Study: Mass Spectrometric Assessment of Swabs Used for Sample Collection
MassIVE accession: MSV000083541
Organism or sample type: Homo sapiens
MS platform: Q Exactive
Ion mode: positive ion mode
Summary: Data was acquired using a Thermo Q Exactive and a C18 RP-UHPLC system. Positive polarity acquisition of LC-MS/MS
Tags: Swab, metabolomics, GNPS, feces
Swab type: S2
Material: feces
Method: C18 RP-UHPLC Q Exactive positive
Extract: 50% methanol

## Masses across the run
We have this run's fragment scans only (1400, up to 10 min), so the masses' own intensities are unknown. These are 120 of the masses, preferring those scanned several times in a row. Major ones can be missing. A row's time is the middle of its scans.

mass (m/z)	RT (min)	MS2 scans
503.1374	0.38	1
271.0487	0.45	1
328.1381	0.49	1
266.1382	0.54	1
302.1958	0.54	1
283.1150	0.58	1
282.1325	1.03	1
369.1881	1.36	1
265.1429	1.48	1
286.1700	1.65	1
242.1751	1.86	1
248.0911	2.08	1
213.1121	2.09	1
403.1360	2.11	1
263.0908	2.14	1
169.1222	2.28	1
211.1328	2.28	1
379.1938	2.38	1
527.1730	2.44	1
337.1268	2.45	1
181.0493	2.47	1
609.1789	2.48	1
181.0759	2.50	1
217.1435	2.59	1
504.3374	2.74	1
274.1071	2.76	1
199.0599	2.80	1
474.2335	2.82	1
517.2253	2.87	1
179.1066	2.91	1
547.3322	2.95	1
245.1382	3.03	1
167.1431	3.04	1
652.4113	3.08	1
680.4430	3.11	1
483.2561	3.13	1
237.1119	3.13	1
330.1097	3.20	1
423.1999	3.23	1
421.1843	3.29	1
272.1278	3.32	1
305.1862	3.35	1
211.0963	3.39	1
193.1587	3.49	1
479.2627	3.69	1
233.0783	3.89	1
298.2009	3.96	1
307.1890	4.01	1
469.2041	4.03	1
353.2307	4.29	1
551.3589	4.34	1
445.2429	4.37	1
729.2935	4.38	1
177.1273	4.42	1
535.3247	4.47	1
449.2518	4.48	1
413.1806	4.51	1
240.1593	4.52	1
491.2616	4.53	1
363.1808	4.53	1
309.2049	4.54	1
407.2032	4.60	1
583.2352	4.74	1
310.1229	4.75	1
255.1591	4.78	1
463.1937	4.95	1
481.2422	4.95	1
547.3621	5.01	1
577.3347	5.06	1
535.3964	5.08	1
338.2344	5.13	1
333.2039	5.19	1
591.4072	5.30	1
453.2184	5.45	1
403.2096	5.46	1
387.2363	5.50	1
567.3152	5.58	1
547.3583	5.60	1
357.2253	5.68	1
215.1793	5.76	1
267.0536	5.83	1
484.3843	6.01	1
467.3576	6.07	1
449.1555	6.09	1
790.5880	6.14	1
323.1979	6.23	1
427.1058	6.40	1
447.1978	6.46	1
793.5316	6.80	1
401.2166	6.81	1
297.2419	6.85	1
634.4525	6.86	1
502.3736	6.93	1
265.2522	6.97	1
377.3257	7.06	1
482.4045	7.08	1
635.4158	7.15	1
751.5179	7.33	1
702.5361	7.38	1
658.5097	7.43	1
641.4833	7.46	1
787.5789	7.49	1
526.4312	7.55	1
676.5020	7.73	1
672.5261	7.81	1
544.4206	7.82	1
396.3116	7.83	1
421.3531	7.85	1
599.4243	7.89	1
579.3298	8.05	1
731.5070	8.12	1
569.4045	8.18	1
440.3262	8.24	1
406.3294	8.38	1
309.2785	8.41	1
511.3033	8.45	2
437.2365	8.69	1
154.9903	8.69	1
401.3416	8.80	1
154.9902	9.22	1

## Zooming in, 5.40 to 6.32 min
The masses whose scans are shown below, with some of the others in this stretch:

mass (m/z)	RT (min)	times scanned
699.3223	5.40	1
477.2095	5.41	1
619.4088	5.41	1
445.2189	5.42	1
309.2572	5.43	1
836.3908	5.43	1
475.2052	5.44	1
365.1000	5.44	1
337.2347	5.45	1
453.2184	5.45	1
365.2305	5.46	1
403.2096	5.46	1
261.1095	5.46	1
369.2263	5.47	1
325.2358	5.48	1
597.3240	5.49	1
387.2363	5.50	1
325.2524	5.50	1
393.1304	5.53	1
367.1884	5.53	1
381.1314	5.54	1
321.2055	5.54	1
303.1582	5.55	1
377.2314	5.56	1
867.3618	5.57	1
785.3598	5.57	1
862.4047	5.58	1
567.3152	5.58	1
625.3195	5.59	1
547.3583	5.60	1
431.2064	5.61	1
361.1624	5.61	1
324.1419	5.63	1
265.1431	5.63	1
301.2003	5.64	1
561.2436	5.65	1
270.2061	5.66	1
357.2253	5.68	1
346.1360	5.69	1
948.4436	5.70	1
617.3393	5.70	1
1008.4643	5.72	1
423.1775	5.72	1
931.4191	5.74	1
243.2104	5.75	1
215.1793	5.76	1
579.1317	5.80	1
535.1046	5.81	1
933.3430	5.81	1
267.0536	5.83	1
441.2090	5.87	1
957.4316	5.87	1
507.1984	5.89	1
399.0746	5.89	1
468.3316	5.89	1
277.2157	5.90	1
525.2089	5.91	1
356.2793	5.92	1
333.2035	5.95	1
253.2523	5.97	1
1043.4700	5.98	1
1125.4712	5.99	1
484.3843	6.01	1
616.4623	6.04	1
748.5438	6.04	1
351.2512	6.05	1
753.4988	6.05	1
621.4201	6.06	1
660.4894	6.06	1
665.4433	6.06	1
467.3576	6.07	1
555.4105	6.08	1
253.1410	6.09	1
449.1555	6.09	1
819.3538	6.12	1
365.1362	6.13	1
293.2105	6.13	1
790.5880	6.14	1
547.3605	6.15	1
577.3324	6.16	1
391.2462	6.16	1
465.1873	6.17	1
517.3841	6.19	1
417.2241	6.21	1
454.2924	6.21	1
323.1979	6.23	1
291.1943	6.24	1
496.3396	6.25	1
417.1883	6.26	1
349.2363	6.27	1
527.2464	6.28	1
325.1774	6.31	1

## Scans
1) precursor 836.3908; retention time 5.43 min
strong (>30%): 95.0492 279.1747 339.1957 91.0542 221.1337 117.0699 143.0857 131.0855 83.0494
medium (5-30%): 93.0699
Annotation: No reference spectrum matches. No formula scored well. Small ions: 143.0857 C11H11+, 131.0855 C10H11+, 117.0699 C9H9+, 95.0492 C6H7O+, 93.0699 C7H9+, 91.0542 C7H7+, 83.0494 C5H7O+. Often a marker: 91.0542 (benzyl or tropylium); isomers are possible.

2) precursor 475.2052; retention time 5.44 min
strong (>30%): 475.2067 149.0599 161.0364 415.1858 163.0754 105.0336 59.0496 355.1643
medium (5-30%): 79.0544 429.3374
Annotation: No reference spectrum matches. No formula scored well. Mass differences fit C2H4O2 to 415.1858. Small ions: 79.0544 C6H7+, 59.0496 C3H7O+.

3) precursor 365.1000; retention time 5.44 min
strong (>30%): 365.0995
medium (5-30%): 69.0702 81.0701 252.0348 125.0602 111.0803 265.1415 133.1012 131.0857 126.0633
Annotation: Best ion formula, uncertain: C19H18NaO6+. This scan alone may not settle the call.
Peaks:
- 365.0995 C19H18NaO6+ (precursor)
- 133.1012 C10H13+
- 131.0857 C10H11+
- 125.0602 C7H9O2+
- 111.0803 C7H11O+
- 81.0701 C6H9+
- 69.0702 C5H9+

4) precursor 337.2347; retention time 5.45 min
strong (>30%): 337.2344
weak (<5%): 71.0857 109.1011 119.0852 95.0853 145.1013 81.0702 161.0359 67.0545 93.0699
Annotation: Best ion formula, uncertain: C18H34NaO4+.
Peaks:
- 337.2344 C18H34NaO4+ (precursor)
- 145.1013 C11H13+
- 119.0852 C9H11+
- 109.1011 C8H13+
- 95.0853 C7H11+
- 93.0699 C7H9+
- 81.0702 C6H9+
- 71.0857 C5H11+
- 67.0545 C5H7+

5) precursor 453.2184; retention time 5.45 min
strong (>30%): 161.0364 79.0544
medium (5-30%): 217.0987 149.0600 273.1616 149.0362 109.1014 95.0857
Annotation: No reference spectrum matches. Formula candidates: C27H34O4P+ 0.29. Small ions: 109.1014 C8H13+, 95.0857 C7H11+, 79.0544 C6H7+.

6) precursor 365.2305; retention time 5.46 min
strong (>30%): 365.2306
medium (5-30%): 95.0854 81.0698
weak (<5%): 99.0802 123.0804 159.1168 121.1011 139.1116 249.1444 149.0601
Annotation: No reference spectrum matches. Formula candidates: C21H33O5+ 0.64. If C21H33O5+: fragments: 159.1168 C12H15+, 149.0601 C9H9O2+, 139.1116 C9H15O+, 123.0804 C8H11O+, 121.1011 C9H13+, 99.0802 C6H11O+, 95.0854 C7H11+, 81.0698 C6H9+.

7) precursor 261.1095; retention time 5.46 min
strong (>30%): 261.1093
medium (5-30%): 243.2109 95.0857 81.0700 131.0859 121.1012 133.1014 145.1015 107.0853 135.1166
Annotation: Ion C13H18NaO4+, likely [M+Na]+ of C13H18O4; structure open.
Peaks:
- 261.1093 C13H18NaO4+ (precursor)
- 145.1015 C11H13+
- 135.1166 C10H15+
- 133.1014 C10H13+
- 131.0859 C10H11+
- 121.1012 C9H13+
- 107.0853 C8H11+
- 95.0857 C7H11+
- 81.0700 C6H9+

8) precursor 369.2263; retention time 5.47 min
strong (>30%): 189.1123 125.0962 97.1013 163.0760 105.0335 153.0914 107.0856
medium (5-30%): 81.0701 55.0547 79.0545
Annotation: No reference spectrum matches. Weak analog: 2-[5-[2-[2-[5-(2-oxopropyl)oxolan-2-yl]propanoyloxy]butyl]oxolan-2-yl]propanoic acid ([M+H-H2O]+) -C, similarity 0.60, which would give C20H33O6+. Formula candidates: C20H33O6+ 0.80. If C20H33O6+: peaks explained: 189.1123 C9H17O4+, 163.0760 C10H11O2+, 153.0914 C9H13O2+, 125.0962 C8H13O+, 107.0856 C8H11+, 105.0335 C7H5O+, 97.1013 C7H13+, 81.0701 C6H9+, 79.0545 C6H7+, 55.0547 C4H7+.

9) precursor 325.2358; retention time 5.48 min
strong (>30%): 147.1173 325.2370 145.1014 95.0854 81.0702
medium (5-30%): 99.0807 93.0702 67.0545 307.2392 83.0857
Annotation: The ion is C19H33O4+.
Peaks:
- 325.2370 C19H33O4+ (precursor)
- 147.1173 C11H15+
- 145.1014 C11H13+
- 99.0807 C6H11O+
- 95.0854 C7H11+
- 93.0702 C7H9+
- 83.0857 C6H11+
- 81.0702 C6H9+
- 67.0545 C5H7+

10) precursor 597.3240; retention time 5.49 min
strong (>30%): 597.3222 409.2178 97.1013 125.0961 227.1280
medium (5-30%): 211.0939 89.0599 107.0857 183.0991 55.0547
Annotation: Best ion formula, uncertain: C29H50NaO11+. This scan alone may not settle the call.
Peaks:
- 597.3222 C29H50NaO11+ (precursor)
- 227.1280 C12H19O4+
- 211.0939 C9H16NaO4+
- 183.0991 C8H16NaO3+
- 125.0961 C8H13O+
- 107.0857 C8H11+
- 97.1013 C7H13+
- 89.0599 C4H9O2+
- 55.0547 C4H7+

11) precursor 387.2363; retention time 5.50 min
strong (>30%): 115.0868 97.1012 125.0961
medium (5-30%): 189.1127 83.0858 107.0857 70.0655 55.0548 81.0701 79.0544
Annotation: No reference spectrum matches. No formula scored well. Small ions: 115.0868 C5H11N2O+, 107.0857 C8H11+, 97.1012 C7H13+, 83.0858 C6H11+, 81.0701 C6H9+, 79.0544 C6H7+, 70.0655 C4H8N+, 55.0548 C4H7+. Often a marker: 70.0655 (proline immonium); isomers are possible.

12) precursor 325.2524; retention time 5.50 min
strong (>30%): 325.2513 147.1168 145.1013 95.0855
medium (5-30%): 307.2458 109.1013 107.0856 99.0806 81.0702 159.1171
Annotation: The ion is C23H33O+.
Peaks:
- 325.2513 C23H33O+ (precursor)
- 159.1171 C12H15+
- 147.1168 C11H15+
- 145.1013 C11H13+
- 109.1013 C8H13+
- 107.0856 C8H11+
- 99.0806 C6H11O+
- 95.0855 C7H11+
- 81.0702 C6H9+

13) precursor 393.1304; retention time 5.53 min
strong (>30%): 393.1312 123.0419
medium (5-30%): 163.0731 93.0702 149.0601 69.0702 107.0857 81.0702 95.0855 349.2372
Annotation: Best ion formula, uncertain: C21H22NaO6+.
Peaks:
- 393.1312 C21H22NaO6+ (precursor)
- 163.0731 C8H12NaO2+
- 149.0601 C9H9O2+
- 123.0419 C5H8NaO2+
- 107.0857 C8H11+
- 95.0855 C7H11+
- 93.0702 C7H9+
- 81.0702 C6H9+
- 69.0702 C5H9+

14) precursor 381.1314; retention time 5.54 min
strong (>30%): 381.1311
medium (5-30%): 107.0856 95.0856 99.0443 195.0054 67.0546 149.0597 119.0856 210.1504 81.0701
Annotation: Best ion formula, uncertain: C20H22NaO6+.
Peaks:
- 381.1311 C20H22NaO6+ (precursor)
- 149.0597 C9H9O2+
- 119.0856 C9H11+
- 107.0856 C8H11+
- 99.0443 C5H7O2+
- 95.0856 C7H11+
- 81.0701 C6H9+
- 67.0546 C5H7+

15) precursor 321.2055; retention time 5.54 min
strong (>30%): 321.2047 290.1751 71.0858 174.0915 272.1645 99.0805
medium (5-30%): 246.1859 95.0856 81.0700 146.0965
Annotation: Best ion formula, uncertain: C19H29O4+.

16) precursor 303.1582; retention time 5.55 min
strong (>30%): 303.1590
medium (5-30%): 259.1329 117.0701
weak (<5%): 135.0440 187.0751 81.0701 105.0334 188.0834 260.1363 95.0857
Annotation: Level 4: C18H23O4+.
Peaks:
- 303.1590 C18H23O4+ (precursor)
- 259.1329 C16H19O3+ (loss of C2H4O)
- 187.0751 C12H11O2+
- 135.0440 C8H7O2+
- 117.0701 C9H9+
- 105.0334 C7H5O+
- 95.0857 C7H11+
- 81.0701 C6H9+

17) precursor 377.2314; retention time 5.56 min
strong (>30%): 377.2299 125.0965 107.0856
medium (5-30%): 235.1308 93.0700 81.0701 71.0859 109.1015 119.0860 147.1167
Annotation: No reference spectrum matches. No formula scored well. Small ions: 147.1167 C11H15+, 125.0965 C8H13O+, 119.0860 C9H11+, 109.1015 C8H13+, 107.0856 C8H11+, 93.0700 C7H9+, 81.0701 C6H9+, 71.0859 C5H11+.

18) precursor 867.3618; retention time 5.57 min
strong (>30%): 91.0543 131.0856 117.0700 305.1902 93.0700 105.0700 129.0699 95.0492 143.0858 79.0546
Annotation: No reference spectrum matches. No formula scored well. Small ions: 143.0858 C11H11+, 131.0856 C10H11+, 129.0699 C10H9+, 117.0700 C9H9+, 105.0700 C8H9+, 95.0492 C6H7O+, 93.0700 C7H9+, 91.0543 C7H7+, 79.0546 C6H7+. Often a marker: 91.0543 (benzyl or tropylium); isomers are possible.

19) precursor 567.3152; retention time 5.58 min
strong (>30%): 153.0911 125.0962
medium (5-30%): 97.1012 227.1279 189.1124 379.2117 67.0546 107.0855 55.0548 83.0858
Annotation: Precursor ion composition C30H47O10+; no structure assigned.
Peaks:
- 379.2117 C21H31O6+
- 227.1279 C12H19O4+
- 189.1124 C9H17O4+
- 153.0911 C9H13O2+
- 125.0962 C8H13O+
- 107.0855 C8H11+
- 97.1012 C7H13+
- 83.0858 C6H11+
- 67.0546 C5H7+
- 55.0548 C4H7+

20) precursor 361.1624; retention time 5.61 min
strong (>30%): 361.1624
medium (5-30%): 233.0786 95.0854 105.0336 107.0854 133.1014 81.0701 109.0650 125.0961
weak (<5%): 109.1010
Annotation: Best ion formula, uncertain: C18H26NaO6+.
Peaks:
- 361.1624 C18H26NaO6+ (precursor)
- 233.0786 C11H14NaO4+
- 133.1014 C10H13+
- 125.0961 C8H13O+
- 109.1010 C8H13+
- 109.0650 C7H9O+
- 107.0854 C8H11+
- 105.0336 C7H5O+
- 95.0854 C7H11+
- 81.0701 C6H9+

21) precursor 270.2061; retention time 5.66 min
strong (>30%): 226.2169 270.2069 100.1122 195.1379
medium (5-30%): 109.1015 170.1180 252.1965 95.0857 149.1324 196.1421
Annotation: The ion is C15H28NO3+.
Peaks:
- 270.2069 C15H28NO3+ (precursor)
- 252.1965 C15H26NO2+ (loss of H2O)
- 226.2169 C14H28NO+ (loss of CO2)
- 195.1379 C12H19O2+ (loss of C3H9NO)
- 170.1180 C9H16NO2+
- 149.1324 C11H17+
- 109.1015 C8H13+
- 100.1122 C6H14N+
- 95.0857 C7H11+

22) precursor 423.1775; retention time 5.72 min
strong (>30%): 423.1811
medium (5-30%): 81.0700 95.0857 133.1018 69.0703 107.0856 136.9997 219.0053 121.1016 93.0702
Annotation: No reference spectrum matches. Formula candidates: C18H32O9P+ 0.74; C23H28NaO6+ 0.21. The first would be C18H31O9P as [M+H]+. If C18H32O9P+: assigned ions: 219.0053 C7H8O6P+, 136.9997 C3H6O4P+, 133.1018 C10H13+, 121.1016 C9H13+, 107.0856 C8H11+, 95.0857 C7H11+, 93.0702 C7H9+, 81.0700 C6H9+, 69.0703 C5H9+.

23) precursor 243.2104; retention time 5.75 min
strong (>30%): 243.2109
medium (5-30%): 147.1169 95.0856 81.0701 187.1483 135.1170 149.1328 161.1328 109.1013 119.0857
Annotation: The ion is C18H27+.
Peaks:
- 243.2109 C18H27+ (precursor)
- 187.1483 C14H19+ (loss of C4H8)
- 161.1328 C12H17+ (loss of C6H10)
- 149.1328 C11H17+ (loss of C7H10)
- 147.1169 C11H15+ (loss of C7H12)
- 135.1170 C10H15+
- 119.0857 C9H11+
- 109.1013 C8H13+
- 95.0856 C7H11+
- 81.0701 C6H9+

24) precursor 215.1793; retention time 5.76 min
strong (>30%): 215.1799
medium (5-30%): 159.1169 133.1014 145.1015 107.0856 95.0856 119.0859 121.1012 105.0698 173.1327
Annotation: The ion is C16H23+.
Peaks:
- 215.1799 C16H23+ (precursor)
- 173.1327 C13H17+ (loss of C3H6)
- 159.1169 C12H15+ (loss of C4H8)
- 145.1015 C11H13+ (loss of C5H10)
- 133.1014 C10H13+ (loss of C6H10)
- 121.1012 C9H13+ (loss of C7H10)
- 119.0859 C9H11+ (loss of C7H12)
- 107.0856 C8H11+
- 105.0698 C8H9+
- 95.0856 C7H11+

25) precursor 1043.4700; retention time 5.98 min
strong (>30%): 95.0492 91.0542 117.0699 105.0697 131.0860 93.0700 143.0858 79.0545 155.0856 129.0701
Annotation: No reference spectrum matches. No formula scored well. Small ions: 155.0856 C12H11+, 143.0858 C11H11+, 131.0860 C10H11+, 129.0701 C10H9+, 117.0699 C9H9+, 105.0697 C8H9+, 95.0492 C6H7O+, 93.0700 C7H9+, 91.0542 C7H7+, 79.0545 C6H7+. Often a marker: 91.0542 (benzyl or tropylium); isomers are possible.

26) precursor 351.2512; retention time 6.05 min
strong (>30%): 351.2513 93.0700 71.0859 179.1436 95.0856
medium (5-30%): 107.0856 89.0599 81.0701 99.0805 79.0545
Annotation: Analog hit: FA 18:3;O | [M+H]+ | delta +56.0262 | +C3H4O. So [M+H]+ of C21H34O4. The formula is firmer than the structure.
Peaks:
- 351.2513 C21H35O4+ (precursor)
- 179.1436 C12H19O+
- 107.0856 C8H11+
- 99.0805 C6H11O+
- 95.0856 C7H11+
- 93.0700 C7H9+
- 81.0701 C6H9+
- 79.0545 C6H7+
- 71.0859 C5H11+

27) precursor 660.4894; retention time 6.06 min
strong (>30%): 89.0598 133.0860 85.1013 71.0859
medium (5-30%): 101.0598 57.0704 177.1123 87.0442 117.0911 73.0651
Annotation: [M+NH4]+ of C32H66O12; a weak lead is CCCCCCCCCCOCCOCCOCCOCCOCCOCCOCCOCCOCCOCCOCCO or something close to it. Likely class: Organooxygen compounds.
Peaks:
- 177.1123 C8H17O4+
- 133.0860 C6H13O3+
- 117.0911 C6H13O2+
- 101.0598 C5H9O2+
- 89.0598 C4H9O2+
- 87.0442 C4H7O2+
- 85.1013 C6H13+
- 73.0651 C4H9O+
- 71.0859 C5H11+
- 57.0704 C4H9+

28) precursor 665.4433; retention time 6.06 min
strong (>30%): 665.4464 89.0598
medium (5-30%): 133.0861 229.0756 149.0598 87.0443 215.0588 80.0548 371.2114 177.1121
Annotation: Appears at about the same time as scan 27, and the two masses fit one molecule, C32H66O12, as [M+NH4]+ there and [M+Na]+ here. That would make the ion C32H66NaO12+.
Peaks:
- 665.4464 C32H66NaO12+ (precursor)
- 177.1121 C8H17O4+
- 149.0598 C9H9O2+
- 133.0861 C6H13O3+
- 89.0598 C4H9O2+
- 87.0443 C4H7O2+

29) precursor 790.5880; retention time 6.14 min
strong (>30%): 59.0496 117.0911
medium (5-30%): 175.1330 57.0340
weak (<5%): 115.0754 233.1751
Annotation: [M+NH4]+ of C39H80O14, probably CC(O)COC(C)COC(C)COC(C)COC(C)COC(C)COC(C)COC(C)COC(C)COC(C)COC(C)COC(C)COC(C)CO. Likely class: Organooxygen compounds.
Peaks:
- 233.1751 C12H25O4+
- 175.1330 C9H19O3+
- 117.0911 C6H13O2+
- 115.0754 C6H11O2+
- 59.0496 C3H7O+
- 57.0340 C3H5O+
Possible structures for C39H80O14 [M+NH4]+ (probability):
- CC(O)COC(C)COC(C)COC(C)COC(C)COC(C)COC(C)COC(C)COC(C)COC(C)COC(C)COC(C)COC(C)CO: 77%
- other: 23%

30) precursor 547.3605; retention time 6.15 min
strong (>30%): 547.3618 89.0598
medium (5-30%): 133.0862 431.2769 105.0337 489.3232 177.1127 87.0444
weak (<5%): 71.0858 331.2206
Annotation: Ion C30H52NaO7+, likely [M+Na]+ of C30H52O7; structure open.
Peaks:
- 547.3618 C30H52NaO7+ (precursor)
- 431.2769 C24H40NaO5+
- 105.0337 C7H5O+
- 87.0444 C4H7O2+
- 71.0858 C5H11+

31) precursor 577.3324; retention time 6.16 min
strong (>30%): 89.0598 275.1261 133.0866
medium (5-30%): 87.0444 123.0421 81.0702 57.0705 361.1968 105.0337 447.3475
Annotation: Ion C30H50NaO9+, likely [M+Na]+ of C30H50O9; structure open. This scan alone may not settle the call.
Peaks:
- 447.3475 C28H47O4+
- 275.1261 C14H20NaO4+
- 133.0866 C6H13O3+
- 123.0421 C5H8NaO2+
- 105.0337 C7H5O+
- 89.0598 C4H9O2+
- 87.0444 C4H7O2+
- 81.0702 C6H9+
- 57.0705 C4H9+

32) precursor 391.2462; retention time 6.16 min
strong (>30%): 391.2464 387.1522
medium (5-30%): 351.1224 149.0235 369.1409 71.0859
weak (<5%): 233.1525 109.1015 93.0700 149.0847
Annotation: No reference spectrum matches. No formula scored well. Small ions: 109.1015 C8H13+, 93.0700 C7H9+, 71.0859 C5H11+.

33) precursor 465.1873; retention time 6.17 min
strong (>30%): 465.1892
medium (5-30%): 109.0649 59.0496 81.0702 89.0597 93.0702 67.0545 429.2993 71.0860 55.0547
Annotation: Ion C25H30NaO7+, likely [M+Na]+ of C25H30O7; structure open. This ion alone may not settle the call.
Peaks:
- 465.1892 C25H30NaO7+ (precursor)
- 109.0649 C7H9O+
- 93.0702 C7H9+
- 81.0702 C6H9+
- 71.0860 C5H11+
- 67.0545 C5H7+
- 59.0496 C3H7O+
- 55.0547 C4H7+

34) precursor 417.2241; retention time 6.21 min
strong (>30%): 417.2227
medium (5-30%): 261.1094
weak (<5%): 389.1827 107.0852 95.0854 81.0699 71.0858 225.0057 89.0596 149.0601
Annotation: Best ion formula, uncertain: C22H34NaO6+.
Peaks:
- 417.2227 C22H34NaO6+ (precursor)
- 261.1094 C13H18NaO4+
- 149.0601 C9H9O2+
- 107.0852 C8H11+
- 95.0854 C7H11+
- 81.0699 C6H9+
- 71.0858 C5H11+

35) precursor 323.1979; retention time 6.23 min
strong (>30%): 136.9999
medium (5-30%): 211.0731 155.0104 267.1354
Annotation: [M+H]+ of C15H31O5P, probably butyl 3-dibutoxyphosphorylpropanoate, CCCCOC(=O)CCP(=O)(OCCCC)OCCCC. Likely class: Organic phosphonic acids and derivatives.
Peaks:
- 267.1354 C11H24O5P+ (loss of C4H8)
- 211.0731 C7H16O5P+
- 155.0104 C3H8O5P+
- 136.9999 C3H6O4P+
Possible structures for C15H31O5P [M+H]+ (probability):
- butyl 3-dibutoxyphosphorylpropanoate, CCCCOC(=O)CCP(=O)(OCCCC)OCCCC: 73%
- other: 27%

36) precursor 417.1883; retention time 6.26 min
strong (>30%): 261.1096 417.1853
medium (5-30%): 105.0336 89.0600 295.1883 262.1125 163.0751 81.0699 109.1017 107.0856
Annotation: Best ion formula, uncertain: C21H30NaO7+.
Peaks:
- 417.1853 C21H30NaO7+ (precursor)
- 261.1096 C13H18NaO4+
- 163.0751 C10H11O2+
- 109.1017 C8H13+
- 107.0856 C8H11+
- 105.0336 C7H5O+
- 89.0600 C4H9O2+
- 81.0699 C6H9+

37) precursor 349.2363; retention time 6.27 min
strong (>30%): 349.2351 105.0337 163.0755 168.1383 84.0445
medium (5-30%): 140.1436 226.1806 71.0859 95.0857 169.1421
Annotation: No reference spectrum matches. No formula scored well. Small ions: 140.1436 C9H18N+, 95.0857 C7H11+, 84.0445 C4H6NO+, 71.0859 C5H11+. Often a marker: 84.0445 (glutamate or glutamine fragment); isomers are possible.

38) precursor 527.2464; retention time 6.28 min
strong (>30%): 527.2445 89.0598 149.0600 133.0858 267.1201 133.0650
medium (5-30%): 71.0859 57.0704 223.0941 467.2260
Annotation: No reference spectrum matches. Formula candidates: C24H40NaO11+ 0.19. Mass differences fit C2H4O2 to 467.2260. Small ions: 89.0598 C4H9O2+, 71.0859 C5H11+, 57.0704 C4H9+. Often a marker: 89.0598 (polyethylene glycol unit); isomers are possible.

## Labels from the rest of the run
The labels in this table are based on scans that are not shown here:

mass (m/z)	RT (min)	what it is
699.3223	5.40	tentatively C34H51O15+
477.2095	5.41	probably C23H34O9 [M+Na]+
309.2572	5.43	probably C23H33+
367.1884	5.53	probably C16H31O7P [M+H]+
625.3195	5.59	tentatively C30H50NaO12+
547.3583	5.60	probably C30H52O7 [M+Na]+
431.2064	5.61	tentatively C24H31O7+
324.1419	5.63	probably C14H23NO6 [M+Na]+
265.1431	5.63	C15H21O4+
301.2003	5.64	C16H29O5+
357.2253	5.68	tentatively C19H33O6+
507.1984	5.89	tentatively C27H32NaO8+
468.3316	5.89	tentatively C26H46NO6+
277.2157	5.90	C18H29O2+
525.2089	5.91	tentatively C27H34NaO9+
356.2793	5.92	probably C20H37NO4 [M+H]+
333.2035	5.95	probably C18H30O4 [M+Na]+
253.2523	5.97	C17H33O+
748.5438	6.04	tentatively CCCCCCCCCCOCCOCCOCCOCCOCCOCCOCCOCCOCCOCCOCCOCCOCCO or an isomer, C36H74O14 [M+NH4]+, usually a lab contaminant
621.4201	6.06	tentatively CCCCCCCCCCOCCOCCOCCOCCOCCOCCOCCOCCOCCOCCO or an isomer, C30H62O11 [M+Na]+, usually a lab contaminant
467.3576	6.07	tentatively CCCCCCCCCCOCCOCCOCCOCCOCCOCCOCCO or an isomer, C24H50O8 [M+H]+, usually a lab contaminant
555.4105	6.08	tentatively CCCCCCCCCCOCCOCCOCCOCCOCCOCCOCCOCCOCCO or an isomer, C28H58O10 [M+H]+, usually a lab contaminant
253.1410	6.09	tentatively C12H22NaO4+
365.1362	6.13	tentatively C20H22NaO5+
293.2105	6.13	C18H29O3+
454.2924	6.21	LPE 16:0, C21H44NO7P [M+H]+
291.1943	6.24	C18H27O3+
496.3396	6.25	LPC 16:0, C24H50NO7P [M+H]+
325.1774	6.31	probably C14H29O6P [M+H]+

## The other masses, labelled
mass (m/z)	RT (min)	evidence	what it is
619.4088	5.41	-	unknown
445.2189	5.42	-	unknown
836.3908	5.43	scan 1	unknown
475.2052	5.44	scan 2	unknown
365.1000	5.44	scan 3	tentatively C19H18NaO6+
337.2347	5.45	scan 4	tentatively C18H34NaO4+
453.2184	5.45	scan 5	unknown
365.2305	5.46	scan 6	unknown
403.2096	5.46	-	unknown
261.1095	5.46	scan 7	probably C13H18O4 [M+Na]+
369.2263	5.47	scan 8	unknown
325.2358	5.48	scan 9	C19H33O4+
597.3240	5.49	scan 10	tentatively C29H50NaO11+
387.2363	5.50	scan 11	unknown
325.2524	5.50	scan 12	C23H33O+
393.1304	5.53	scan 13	tentatively C21H22NaO6+
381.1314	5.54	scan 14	tentatively C20H22NaO6+
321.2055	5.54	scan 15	tentatively C19H29O4+
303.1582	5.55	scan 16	C18H23O4+
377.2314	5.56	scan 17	unknown
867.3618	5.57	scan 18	unknown
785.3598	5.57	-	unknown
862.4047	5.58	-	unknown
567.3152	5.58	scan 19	C30H47O10+
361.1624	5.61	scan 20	tentatively C18H26NaO6+
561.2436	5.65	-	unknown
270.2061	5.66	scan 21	C15H28NO3+
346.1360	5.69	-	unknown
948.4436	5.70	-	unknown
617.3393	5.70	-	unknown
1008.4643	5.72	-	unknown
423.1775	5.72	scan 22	unknown
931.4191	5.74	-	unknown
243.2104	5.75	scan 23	C18H27+
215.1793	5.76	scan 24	C16H23+
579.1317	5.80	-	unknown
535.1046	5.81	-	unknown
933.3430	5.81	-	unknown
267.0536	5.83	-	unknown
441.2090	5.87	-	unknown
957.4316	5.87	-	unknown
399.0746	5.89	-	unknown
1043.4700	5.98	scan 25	unknown
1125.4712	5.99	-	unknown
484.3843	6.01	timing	probably [M+NH4]+ of the molecule that gives 467.3576 (tentatively CCCCCCCCCCOCCOCCOCCOCCOCCOCCOCCO or an isomer), usually a lab contaminant
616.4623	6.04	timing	probably [M+NH4]+ of the molecule that gives 621.4201 (tentatively CCCCCCCCCCOCCOCCOCCOCCOCCOCCOCCOCCOCCOCCO or an isomer), usually a lab contaminant
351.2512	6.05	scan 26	probably C21H34O4 [M+H]+
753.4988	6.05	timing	probably [M+Na]+ of the molecule that gives 748.5438 (C36H74O14), usually a lab contaminant
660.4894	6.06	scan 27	tentatively CCCCCCCCCCOCCOCCOCCOCCOCCOCCOCCOCCOCCOCCOCCO or an isomer, C32H66O12 [M+NH4]+, usually a lab contaminant
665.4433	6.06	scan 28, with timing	probably [M+Na]+ of the molecule that gives 660.4894 (tentatively CCCCCCCCCCOCCOCCOCCOCCOCCOCCOCCOCCOCCOCCOCCO or an isomer), usually a lab contaminant
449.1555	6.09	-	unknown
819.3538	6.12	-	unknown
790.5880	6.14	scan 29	likely CC(O)COC(C)COC(C)COC(C)COC(C)COC(C)COC(C)COC(C)COC(C)COC(C)COC(C)COC(C)COC(C)CO, C39H80O14 [M+NH4]+, usually a lab contaminant
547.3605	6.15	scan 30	probably C30H52O7 [M+Na]+
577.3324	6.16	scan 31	probably C30H50O9 [M+Na]+
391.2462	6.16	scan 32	unknown
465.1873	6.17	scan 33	probably C25H30O7 [M+Na]+
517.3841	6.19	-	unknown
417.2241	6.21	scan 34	tentatively C22H34NaO6+
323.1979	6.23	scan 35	likely butyl 3-dibutoxyphosphorylpropanoate, C15H31O5P [M+H]+, usually a lab contaminant
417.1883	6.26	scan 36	tentatively C21H30NaO7+
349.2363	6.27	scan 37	unknown
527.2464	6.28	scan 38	unknown

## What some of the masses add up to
- At 6.04 min, 2 masses probably come from one molecule, tentatively CCCCCCCCCCOCCOCCOCCOCCOCCOCCOCCOCCOCCOCCOCCOCCOCCO or an isomer (C36H74O14), usually a lab contaminant: 748.5438 [M+NH4]+ and 753.4988 [M+Na]+.
- At 6.06 min, 2 masses probably come from one molecule, tentatively CCCCCCCCCCOCCOCCOCCOCCOCCOCCOCCOCCOCCOCCO or an isomer (C30H62O11), usually a lab contaminant: 621.4201 [M+Na]+ and 616.4623 [M+NH4]+.
- At 6.06 min, 2 masses probably come from one molecule, tentatively CCCCCCCCCCOCCOCCOCCOCCOCCOCCOCCOCCOCCOCCOCCO or an isomer (C32H66O12), usually a lab contaminant: 660.4894 [M+NH4]+ and 665.4433 [M+Na]+.
- At 6.07 min, 2 masses probably come from one molecule, tentatively CCCCCCCCCCOCCOCCOCCOCCOCCOCCOCCO or an isomer (C24H50O8), usually a lab contaminant: 467.3576 [M+H]+ and 484.3843 [M+NH4]+.